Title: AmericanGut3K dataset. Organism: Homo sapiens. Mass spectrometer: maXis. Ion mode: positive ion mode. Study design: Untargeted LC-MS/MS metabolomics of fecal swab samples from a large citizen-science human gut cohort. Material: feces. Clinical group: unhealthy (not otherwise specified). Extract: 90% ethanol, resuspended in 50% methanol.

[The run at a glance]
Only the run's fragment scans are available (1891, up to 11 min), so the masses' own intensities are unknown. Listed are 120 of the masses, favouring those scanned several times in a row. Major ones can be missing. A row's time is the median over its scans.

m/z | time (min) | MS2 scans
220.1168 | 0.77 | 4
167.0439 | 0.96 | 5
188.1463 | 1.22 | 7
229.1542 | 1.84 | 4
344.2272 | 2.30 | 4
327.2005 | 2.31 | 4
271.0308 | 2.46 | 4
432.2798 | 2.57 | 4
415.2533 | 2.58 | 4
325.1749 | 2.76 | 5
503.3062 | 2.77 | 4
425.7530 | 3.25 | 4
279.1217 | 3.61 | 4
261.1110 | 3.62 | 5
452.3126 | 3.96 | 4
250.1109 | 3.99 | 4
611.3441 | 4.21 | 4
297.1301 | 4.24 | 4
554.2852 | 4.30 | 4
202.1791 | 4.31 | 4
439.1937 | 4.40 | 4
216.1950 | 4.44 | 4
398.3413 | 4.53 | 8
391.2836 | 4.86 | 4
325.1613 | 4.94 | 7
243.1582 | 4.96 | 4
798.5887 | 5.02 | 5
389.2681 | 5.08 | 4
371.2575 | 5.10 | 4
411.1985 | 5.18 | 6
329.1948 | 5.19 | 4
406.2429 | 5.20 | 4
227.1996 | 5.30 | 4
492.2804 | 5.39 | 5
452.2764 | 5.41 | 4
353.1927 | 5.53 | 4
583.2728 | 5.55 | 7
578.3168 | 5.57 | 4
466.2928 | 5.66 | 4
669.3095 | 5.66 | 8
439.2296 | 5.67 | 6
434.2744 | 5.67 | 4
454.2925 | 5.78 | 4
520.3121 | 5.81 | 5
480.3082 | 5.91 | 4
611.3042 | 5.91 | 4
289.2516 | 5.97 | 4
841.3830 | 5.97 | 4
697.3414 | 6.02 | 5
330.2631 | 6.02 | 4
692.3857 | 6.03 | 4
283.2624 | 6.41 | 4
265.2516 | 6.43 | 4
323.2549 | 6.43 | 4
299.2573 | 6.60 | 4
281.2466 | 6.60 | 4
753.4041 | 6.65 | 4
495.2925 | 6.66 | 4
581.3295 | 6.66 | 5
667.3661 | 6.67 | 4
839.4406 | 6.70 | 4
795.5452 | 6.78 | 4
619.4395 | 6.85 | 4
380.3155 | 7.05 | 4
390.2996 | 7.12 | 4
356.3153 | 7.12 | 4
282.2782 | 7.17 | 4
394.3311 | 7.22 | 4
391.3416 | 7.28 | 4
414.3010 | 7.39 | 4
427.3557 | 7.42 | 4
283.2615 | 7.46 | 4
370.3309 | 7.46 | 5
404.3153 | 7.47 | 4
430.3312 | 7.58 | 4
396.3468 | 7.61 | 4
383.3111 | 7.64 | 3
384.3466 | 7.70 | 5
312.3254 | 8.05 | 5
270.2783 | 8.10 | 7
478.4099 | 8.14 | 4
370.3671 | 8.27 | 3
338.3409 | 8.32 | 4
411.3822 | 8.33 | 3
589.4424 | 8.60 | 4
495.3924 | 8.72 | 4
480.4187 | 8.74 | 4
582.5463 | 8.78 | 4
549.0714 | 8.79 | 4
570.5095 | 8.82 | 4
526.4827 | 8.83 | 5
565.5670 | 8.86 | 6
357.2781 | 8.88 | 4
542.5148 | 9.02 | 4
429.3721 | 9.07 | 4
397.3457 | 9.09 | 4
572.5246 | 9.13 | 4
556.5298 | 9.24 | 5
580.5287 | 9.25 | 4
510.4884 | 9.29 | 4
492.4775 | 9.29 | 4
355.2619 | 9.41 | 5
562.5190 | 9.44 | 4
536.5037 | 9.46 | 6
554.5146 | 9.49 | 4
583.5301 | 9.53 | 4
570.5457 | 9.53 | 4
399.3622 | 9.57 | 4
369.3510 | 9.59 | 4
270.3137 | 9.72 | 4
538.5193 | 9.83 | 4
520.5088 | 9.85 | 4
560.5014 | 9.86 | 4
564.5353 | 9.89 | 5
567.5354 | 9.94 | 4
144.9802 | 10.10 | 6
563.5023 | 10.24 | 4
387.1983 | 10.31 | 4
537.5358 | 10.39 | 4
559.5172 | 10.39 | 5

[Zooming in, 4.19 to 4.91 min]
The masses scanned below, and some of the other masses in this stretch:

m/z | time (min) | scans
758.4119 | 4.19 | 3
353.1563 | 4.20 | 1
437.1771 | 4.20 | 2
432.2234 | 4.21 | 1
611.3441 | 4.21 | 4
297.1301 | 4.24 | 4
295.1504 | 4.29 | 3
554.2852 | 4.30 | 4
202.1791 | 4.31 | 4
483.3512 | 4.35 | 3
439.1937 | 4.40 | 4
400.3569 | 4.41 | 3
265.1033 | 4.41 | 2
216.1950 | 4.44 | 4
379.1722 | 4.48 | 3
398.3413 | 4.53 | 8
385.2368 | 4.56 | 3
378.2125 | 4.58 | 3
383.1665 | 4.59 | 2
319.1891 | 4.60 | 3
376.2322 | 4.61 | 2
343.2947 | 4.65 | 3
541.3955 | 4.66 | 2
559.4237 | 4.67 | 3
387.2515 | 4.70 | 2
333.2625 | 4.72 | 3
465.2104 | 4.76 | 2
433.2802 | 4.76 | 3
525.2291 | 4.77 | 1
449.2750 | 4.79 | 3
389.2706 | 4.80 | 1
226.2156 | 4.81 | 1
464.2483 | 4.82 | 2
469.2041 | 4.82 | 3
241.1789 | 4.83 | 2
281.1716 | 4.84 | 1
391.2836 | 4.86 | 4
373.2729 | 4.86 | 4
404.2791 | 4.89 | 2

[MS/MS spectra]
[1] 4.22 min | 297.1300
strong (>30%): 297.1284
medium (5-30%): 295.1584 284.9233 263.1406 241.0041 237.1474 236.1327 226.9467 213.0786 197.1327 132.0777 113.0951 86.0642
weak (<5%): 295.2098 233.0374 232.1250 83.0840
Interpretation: Best ion formula, uncertain: C13H22NaO6+. This scan alone may not settle the call.

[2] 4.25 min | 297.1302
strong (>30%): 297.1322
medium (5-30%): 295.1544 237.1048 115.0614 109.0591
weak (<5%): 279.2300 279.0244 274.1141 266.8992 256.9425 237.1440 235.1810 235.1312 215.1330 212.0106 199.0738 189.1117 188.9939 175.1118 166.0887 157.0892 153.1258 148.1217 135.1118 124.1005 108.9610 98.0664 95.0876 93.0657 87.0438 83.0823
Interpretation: Small ions: 135.1118 C5H15N2O2+, 87.0438 C4H7O2+.

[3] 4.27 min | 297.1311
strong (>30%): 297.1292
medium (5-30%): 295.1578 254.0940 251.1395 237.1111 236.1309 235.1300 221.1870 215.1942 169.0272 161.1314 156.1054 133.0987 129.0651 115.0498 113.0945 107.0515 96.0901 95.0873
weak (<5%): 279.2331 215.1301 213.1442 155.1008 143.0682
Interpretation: Best ion formula, uncertain: C13H22NaO6+. This scan alone may not settle the call.

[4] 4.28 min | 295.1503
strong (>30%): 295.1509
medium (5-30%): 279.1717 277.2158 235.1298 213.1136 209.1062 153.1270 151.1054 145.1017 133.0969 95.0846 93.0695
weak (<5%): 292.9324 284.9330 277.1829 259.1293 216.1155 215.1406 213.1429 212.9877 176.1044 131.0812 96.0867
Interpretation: Best ion formula, uncertain: C14H24NaO5+. This scan alone may not settle the call.

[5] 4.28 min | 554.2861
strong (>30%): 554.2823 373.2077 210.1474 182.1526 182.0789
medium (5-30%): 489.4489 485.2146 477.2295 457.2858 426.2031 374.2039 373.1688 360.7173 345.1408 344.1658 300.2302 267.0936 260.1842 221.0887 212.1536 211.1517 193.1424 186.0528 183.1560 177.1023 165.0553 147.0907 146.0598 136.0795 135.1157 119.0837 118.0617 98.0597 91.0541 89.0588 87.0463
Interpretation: Small ions: 147.0907 C9H11N2+, 135.1157 C10H15+, 98.0597 C5H8NO+, 91.0541 C7H7+, 89.0588 C4H9O2+.

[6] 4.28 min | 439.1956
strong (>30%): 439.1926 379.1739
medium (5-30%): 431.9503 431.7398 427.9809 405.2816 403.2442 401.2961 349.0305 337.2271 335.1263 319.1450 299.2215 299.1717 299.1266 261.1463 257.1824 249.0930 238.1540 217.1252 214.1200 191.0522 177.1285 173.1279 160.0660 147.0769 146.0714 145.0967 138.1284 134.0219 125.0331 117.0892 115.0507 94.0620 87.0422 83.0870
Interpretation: Best ion formula, uncertain: C20H32NaO9+. This scan alone may not settle the call.

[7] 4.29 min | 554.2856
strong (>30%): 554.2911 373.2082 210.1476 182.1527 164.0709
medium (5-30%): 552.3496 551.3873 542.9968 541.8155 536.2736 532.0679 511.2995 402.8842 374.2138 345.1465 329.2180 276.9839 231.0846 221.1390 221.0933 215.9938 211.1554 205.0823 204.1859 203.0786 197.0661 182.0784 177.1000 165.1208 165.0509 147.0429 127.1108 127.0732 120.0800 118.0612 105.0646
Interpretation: Small ions: 120.0800 C8H10N+, 105.0646 C3H9N2O2+.

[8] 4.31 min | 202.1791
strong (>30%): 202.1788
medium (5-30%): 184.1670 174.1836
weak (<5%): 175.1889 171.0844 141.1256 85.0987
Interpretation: Likely formula C11H23NO2 ([M+H]+, ion C11H24NO2+). This scan alone may not settle the call. (p = 0.90).
Peaks: 202.1788: C11H24NO2+ (precursor); 174.1836: C10H24NO+ (loss of CO); 141.1256: C9H17O+ (loss of C2H7NO)
Chance of each structure for C11H23NO2 [M+H]+: CCCCCCCCN(C=O)CCO (in silico) (0.16); other (0.84)

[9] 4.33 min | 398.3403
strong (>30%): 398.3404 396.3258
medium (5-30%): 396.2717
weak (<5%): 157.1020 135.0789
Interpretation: Ion formula C27H44NO+; adduct and structure open. This scan alone may not settle the call.

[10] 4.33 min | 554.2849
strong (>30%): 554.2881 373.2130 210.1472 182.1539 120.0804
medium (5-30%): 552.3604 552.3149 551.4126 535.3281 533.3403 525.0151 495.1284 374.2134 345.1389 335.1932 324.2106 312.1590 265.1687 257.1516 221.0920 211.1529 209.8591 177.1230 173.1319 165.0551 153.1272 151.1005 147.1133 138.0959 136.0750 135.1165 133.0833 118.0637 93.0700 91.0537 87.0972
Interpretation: Small ions: 173.1319 C13H17+, 136.0750 C8H10NO+, 135.1165 C10H15+, 120.0804 C8H10N+, 118.0637 C8H8N+, 93.0700 C7H9+, 91.0537 C7H7+. Commonly read as 120.0804 (phenylalanine immonium), though other structures fit.

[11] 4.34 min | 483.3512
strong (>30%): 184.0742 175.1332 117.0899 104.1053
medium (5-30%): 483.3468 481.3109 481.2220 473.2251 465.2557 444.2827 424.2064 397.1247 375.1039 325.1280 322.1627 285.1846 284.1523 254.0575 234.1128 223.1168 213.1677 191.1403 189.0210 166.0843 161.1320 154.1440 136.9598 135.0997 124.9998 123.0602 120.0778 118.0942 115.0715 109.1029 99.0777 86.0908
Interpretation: Small ions: 161.1320 C12H17+, 135.0997 C6H15O3+, 104.1053 C5H14NO+. Commonly read as 104.1053 (choline), though other structures fit.

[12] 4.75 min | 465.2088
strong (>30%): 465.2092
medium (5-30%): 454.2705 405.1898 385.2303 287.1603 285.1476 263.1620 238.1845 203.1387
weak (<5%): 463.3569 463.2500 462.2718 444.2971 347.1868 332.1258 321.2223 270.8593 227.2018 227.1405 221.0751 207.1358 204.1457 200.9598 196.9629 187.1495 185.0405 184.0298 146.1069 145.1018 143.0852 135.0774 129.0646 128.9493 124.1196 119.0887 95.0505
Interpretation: Small ions: 143.0852 C11H11+, 129.0646 C5H9N2O2+.

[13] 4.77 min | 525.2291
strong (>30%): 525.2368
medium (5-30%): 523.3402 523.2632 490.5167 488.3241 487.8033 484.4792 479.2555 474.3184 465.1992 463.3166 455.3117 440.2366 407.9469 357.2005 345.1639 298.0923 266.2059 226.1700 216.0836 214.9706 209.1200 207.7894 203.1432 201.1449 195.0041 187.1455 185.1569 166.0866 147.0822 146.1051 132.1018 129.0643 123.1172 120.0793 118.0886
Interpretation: Losses from the precursor: C6H12O6 to 345.1639. Small ions: 129.0643 C5H9N2O2+, 120.0793 C8H10N+. Commonly read as 120.0793 (phenylalanine immonium), though other structures fit.

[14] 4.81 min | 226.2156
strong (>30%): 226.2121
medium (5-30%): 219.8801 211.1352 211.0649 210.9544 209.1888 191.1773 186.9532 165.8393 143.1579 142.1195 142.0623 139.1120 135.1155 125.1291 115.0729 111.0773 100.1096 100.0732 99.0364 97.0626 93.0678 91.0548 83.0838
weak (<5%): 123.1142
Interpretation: Losses from the precursor: NH3 to 209.1888, H2O + NH3 to 191.1773.

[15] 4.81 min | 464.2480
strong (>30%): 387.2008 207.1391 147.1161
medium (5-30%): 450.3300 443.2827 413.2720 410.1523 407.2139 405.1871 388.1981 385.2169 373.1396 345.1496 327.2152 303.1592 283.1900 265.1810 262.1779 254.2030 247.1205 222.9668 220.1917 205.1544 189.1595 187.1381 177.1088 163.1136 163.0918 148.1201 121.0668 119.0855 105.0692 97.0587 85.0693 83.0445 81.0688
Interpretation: Best ion formula, uncertain: C21H38NO10+. This scan alone may not settle the call.

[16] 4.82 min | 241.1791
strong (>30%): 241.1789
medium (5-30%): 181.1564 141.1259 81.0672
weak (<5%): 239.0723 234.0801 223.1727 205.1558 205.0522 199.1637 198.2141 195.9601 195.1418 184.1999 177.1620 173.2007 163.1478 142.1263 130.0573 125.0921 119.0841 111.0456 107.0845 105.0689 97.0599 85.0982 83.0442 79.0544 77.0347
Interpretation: Ion formula C14H25O3+; adduct and structure open. This scan alone may not settle the call. (p = 0.95).
Peaks: 241.1789: C14H25O3+ (precursor); 181.1564: C12H21O+ (loss of C2H4O2); 177.1620: C13H21+ (loss of CH2O2 + H2O); 163.1478: C12H19+ (loss of C2H6O3); 141.1259: C9H17O+; 119.0841: C9H11+; 107.0845: C8H11+; 105.0689: C8H9+; 79.0544: C6H7+

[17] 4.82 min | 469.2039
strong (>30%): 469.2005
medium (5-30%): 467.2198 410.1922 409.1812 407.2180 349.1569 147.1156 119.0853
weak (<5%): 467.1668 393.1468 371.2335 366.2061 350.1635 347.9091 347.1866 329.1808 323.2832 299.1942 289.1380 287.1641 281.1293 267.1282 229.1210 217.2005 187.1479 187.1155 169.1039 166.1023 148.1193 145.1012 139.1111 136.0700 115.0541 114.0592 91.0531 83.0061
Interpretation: Best ion formula, uncertain: C21H34NaO10+. This scan alone may not settle the call.

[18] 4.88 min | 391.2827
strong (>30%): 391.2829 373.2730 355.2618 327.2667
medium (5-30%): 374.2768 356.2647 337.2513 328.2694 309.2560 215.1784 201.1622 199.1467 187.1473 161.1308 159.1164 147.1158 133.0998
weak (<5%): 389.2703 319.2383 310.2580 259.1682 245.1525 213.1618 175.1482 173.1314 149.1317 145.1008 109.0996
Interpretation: Tentatively 12-Ketolithocholic acid, CC(CCC(=O)O)C1CCC2C3CCC4CC(O)CCC4(C)C3CC(=O)C12C (C24H38O4, [M+H]+). (p = 0.59).
Peaks: 391.2829: C24H39O4+ (precursor); 355.2618: C24H35O2+ (loss of 2 H2O); 337.2513: C24H33O+ (loss of 3 H2O); 327.2667: C23H35O+ (loss of CH2O2 + H2O); 319.2383: C24H31+; 309.2560: C23H33+; 215.1784: C16H23+; 213.1618: C16H21+; 201.1622: C15H21+; 199.1467: C15H19+; 187.1473: C14H19+; 173.1314: C13H17+; 161.1308: C12H17+; 159.1164: C12H15+; 147.1158: C11H15+; 145.1008: C11H13+; 133.0998: C10H13+
Chance of each structure for C24H38O4 [M+H]+: 12-Ketolithocholic acid, CC(CCC(=O)O)C1CCC2C3CCC4CC(O)CCC4(C)C3CC(=O)C12C (0.59); CC(CCC(=O)O)C1CCC2C3CCC4CCCCC4(C)C3C(=O)C(O)C12C (0.07); 3beta-Hydroxy-11-oxo-5beta-cholan-24-oic Acid, CC(CCC(=O)O)C1CCC2C3CCC4CC(O)CCC4(C)C3C(=O)CC12C (0.04); 3a,7k-chenodeoxy-cholic-acid, CC(CCC(=O)O)C1CCC2C3C(=O)CC4CC(O)CCC4(C)C3CCC12C (0.04); 7beta-Hydroxy-12-oxo-5beta-cholan-24-oic Acid, CC(CCC(=O)O)C1CCC2C3C(O)CC4CCCCC4(C)C3CC(=O)C12C (0.04); other (0.22)

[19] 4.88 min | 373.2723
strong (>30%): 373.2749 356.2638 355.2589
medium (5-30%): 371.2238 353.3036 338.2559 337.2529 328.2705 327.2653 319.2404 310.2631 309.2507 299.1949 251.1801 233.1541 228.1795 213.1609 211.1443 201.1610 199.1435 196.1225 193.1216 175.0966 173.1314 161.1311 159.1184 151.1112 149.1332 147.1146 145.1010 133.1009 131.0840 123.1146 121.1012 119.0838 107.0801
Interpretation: Appears at about the same time as scan 18, and the two masses fit one molecule, C24H38O4, as [M+H]+ there and [M+H-H2O]+ here. From this scan alone: Losses from the precursor: H2O to 355.2589, CH2O2 to 327.2653, 3 H2O to 319.2404. Small ions: 173.1314 C13H17+, 161.1311 C12H17+, 151.1112 C10H15O+, 133.1009 C10H13+, 131.0840 C10H11+, 119.0838 C9H11+, 107.0801 C3H11N2O2+.

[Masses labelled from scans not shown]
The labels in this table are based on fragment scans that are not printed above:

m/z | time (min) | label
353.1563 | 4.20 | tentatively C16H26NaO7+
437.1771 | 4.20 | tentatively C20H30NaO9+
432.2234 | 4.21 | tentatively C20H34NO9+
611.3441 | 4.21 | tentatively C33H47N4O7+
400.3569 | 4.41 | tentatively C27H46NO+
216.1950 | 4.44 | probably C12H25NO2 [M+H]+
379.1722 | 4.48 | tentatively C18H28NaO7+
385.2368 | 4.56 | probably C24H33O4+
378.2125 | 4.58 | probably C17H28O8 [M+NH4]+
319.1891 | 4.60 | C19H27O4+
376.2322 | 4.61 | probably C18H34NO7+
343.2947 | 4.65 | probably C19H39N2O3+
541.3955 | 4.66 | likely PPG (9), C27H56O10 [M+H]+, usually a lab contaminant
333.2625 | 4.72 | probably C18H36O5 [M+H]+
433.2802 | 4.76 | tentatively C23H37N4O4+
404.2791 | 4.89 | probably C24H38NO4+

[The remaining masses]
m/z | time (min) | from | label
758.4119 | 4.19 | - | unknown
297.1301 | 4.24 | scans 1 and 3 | tentatively C13H22NaO6+
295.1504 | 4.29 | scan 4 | tentatively C14H24NaO5+
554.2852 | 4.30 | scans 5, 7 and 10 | unknown
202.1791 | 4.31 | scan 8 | probably C11H23NO2 [M+H]+
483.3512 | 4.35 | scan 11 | unknown
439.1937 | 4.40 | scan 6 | tentatively C20H32NaO9+
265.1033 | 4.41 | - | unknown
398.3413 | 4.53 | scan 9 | probably C27H44NO+
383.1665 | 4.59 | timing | probably [M+Na]+ of the molecule that gives 378.2125 (C17H28O8)
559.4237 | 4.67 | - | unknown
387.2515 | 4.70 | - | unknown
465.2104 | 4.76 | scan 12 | unknown
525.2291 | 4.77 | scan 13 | unknown
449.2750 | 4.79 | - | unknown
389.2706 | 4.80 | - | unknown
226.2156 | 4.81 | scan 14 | unknown
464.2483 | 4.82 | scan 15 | tentatively C21H38NO10+
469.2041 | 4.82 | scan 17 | tentatively C21H34NaO10+
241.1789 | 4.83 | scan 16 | probably C14H25O3+
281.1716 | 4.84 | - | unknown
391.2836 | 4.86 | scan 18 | tentatively 12-Ketolithocholic acid, C24H38O4 [M+H]+
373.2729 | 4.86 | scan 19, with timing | probably [M+H-H2O]+ of the molecule that gives 391.2836 (tentatively 12-Ketolithocholic acid)

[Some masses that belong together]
- At 4.58 min, 2 masses probably come from one molecule, C17H28O8: 378.2125 [M+NH4]+ and 383.1665 [M+Na]+.
- At 4.86 min, 2 masses probably come from one molecule, tentatively 12-Ketolithocholic acid (C24H38O4): 391.2836 [M+H]+ and 373.2729 [M+H-H2O]+.